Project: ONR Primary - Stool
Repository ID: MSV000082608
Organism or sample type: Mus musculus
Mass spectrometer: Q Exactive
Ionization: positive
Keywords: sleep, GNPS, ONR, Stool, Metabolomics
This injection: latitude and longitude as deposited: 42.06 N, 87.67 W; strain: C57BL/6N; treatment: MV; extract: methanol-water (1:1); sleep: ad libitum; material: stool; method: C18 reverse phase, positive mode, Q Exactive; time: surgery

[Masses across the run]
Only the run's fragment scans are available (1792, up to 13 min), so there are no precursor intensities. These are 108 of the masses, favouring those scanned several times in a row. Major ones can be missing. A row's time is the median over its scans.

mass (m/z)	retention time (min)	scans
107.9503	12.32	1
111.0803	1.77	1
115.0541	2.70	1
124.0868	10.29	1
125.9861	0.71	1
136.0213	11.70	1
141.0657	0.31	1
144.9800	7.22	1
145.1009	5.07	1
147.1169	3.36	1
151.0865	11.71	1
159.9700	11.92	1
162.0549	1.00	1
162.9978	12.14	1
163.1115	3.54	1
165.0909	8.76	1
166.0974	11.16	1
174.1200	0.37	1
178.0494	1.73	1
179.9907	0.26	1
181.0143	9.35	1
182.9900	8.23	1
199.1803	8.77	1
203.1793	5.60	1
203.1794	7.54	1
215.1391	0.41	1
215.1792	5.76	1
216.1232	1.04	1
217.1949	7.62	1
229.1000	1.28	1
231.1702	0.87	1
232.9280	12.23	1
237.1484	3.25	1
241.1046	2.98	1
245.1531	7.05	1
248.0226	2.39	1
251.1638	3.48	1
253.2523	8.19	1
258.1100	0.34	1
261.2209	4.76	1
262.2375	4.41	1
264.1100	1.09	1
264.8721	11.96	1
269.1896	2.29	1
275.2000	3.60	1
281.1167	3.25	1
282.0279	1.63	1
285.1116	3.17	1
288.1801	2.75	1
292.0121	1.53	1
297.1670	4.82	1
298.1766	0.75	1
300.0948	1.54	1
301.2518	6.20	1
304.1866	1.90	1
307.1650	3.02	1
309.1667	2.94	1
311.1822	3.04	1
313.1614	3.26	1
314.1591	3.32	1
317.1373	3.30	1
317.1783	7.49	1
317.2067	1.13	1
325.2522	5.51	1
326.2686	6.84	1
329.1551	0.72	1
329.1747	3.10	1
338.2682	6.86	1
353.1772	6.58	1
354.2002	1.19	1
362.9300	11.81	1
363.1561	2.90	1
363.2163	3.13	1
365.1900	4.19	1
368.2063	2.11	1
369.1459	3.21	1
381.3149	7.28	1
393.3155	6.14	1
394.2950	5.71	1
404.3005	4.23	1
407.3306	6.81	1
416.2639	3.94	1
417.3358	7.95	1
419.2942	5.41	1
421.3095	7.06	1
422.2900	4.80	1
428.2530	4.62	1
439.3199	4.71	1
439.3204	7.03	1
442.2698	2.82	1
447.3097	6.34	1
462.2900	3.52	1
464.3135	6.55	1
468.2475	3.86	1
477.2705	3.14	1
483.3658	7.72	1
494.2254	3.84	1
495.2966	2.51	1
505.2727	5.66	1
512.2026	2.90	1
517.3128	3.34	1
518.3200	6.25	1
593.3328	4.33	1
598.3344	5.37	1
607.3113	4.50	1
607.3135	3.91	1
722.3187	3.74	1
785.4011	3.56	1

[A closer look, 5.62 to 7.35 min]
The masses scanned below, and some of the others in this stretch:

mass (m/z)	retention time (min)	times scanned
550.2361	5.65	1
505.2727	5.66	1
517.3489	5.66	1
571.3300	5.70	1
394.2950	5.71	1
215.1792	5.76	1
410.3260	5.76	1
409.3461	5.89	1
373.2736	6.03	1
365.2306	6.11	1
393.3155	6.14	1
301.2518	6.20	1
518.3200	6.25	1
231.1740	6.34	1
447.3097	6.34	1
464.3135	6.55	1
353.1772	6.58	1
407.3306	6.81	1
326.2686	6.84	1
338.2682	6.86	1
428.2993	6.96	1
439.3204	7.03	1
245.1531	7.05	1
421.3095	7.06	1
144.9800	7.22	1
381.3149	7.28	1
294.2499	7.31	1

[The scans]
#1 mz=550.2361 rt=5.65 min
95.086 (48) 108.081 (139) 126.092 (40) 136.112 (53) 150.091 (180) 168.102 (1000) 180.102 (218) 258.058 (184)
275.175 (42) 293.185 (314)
By mass alone: 150.091 C9H12NO+, 136.112 C9H14N+, 108.081 C7H10N+. Ranked ion formulas (unconfirmed): C30H36N3O5S+, score 0.19. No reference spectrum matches.

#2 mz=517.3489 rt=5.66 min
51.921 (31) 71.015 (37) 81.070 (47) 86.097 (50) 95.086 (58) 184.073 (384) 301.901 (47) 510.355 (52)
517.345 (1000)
By mass alone: 95.086 C7H11+, 86.097 C5H12N+. No formula scored well. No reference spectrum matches.

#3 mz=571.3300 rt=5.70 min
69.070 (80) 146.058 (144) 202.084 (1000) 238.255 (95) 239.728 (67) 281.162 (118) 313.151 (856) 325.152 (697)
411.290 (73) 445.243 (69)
By mass alone: 69.070 C5H9+. No formula scored well. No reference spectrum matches.

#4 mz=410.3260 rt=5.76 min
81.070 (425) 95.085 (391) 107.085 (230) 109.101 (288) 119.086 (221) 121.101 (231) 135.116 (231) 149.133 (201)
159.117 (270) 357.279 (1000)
Level 3: C24H40O4 | [M+NH4]+ | ChenoDeoxyCholic acid or isomer | CC(CCC(=O)O)C1CCC2C3C(O)CC4CC(O)CCC4(C)C3CCC12C The spectrum does not separate it from Deoxycholic acid (CC(CCC(=O)O)C1CCC2C3CCC4CC(O)CCC4(C)C3CC(O)C12C). (Lipids and lipid-like molecules > Steroids and steroid derivatives).
Fragment ions: 81.070: C6H9+; 95.085: C7H11+; 107.085: C8H11+; 109.101: C8H13+; 119.086: C9H11+; 121.101: C9H13+; 135.116: C10H15+; 149.133: C11H17+; 159.117: C12H15+; 357.279: C24H37O2+ (2 H2O + NH3 lost)

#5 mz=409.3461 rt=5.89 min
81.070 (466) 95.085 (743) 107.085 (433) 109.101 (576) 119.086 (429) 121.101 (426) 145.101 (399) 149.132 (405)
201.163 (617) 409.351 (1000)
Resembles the [M+H-H2O]+ spectrum of 3-Hydroxy-11-ursen-28,13-olide (CC1CCC23CCC4(C)C5(C)CCC6C(C)(C)C(O)CCC6(C)C5C=CC4(OC2=O)C3C1C, m/z 437.3414); the precursor differs by -CO. Ion formula C29H45O+. The link is tentative.
Fragment ions: 81.070: C6H9+; 95.085: C7H11+; 107.085: C8H11+; 109.101: C8H13+; 119.086: C9H11+; 121.101: C9H13+; 145.101: C11H13+; 149.132: C11H17+; 201.163: C15H21+; 409.351: C29H45O+ precursor

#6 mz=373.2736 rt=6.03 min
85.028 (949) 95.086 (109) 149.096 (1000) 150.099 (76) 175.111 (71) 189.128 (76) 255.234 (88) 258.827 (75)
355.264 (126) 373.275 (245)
Ion formula probably C24H37O3+. (p = 0.84).
Fragment ions: 85.028: C4H5O2+; 95.086: C7H11+; 149.096: C10H13O+; 175.111: C12H15O+; 189.128: C13H17O+; 355.264: C24H35O2+ (H2O lost); 373.275: C24H37O3+ precursor

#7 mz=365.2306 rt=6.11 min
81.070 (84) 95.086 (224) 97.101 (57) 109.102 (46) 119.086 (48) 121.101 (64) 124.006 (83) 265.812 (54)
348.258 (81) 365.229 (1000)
Ion formula probably C19H34NaO5+. A better scan would help confirm this. (p = 0.62).
Fragment ions: 81.070: C6H9+; 95.086: C7H11+; 97.101: C7H13+; 109.102: C8H13+; 119.086: C9H11+; 121.101: C9H13+; 365.229: C19H34NaO5+ precursor

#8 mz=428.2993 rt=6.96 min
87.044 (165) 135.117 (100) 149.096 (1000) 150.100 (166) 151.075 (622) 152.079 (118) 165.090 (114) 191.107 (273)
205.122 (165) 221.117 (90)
By mass alone: 149.096 C10H13O+, 135.117 C10H15+, 87.044 C4H7O2+. No formula scored well. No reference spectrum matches.

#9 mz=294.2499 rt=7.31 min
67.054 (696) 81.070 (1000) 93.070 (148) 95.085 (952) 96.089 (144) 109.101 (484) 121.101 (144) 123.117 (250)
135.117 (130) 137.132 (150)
A weak lead: FA 18:3 methyl ester, C19H32O2, [M+H]+. The selected precursor is its M+1 isotope peak. (p = 0.62)

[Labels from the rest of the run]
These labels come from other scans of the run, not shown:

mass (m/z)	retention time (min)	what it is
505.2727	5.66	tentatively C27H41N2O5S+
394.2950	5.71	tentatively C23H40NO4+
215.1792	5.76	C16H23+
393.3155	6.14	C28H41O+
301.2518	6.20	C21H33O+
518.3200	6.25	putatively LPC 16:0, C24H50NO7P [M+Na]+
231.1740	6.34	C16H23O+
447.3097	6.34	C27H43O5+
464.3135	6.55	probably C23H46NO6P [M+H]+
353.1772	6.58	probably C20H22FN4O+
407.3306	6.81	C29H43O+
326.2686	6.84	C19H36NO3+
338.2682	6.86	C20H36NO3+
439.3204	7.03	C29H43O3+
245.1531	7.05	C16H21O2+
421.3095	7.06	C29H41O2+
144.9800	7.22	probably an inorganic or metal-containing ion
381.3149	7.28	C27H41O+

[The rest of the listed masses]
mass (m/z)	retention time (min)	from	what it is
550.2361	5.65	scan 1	not assigned
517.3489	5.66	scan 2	not assigned
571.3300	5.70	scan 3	not assigned
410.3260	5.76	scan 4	tentatively ChenoDeoxyCholic acid or an isomer, C24H40O4 [M+NH4]+
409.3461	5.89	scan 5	C29H45O+
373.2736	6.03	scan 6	tentatively C24H37O3+
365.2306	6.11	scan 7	tentatively C19H34NaO5+
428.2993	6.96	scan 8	not assigned
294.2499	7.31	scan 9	perhaps an isotope peak of C19H33O2+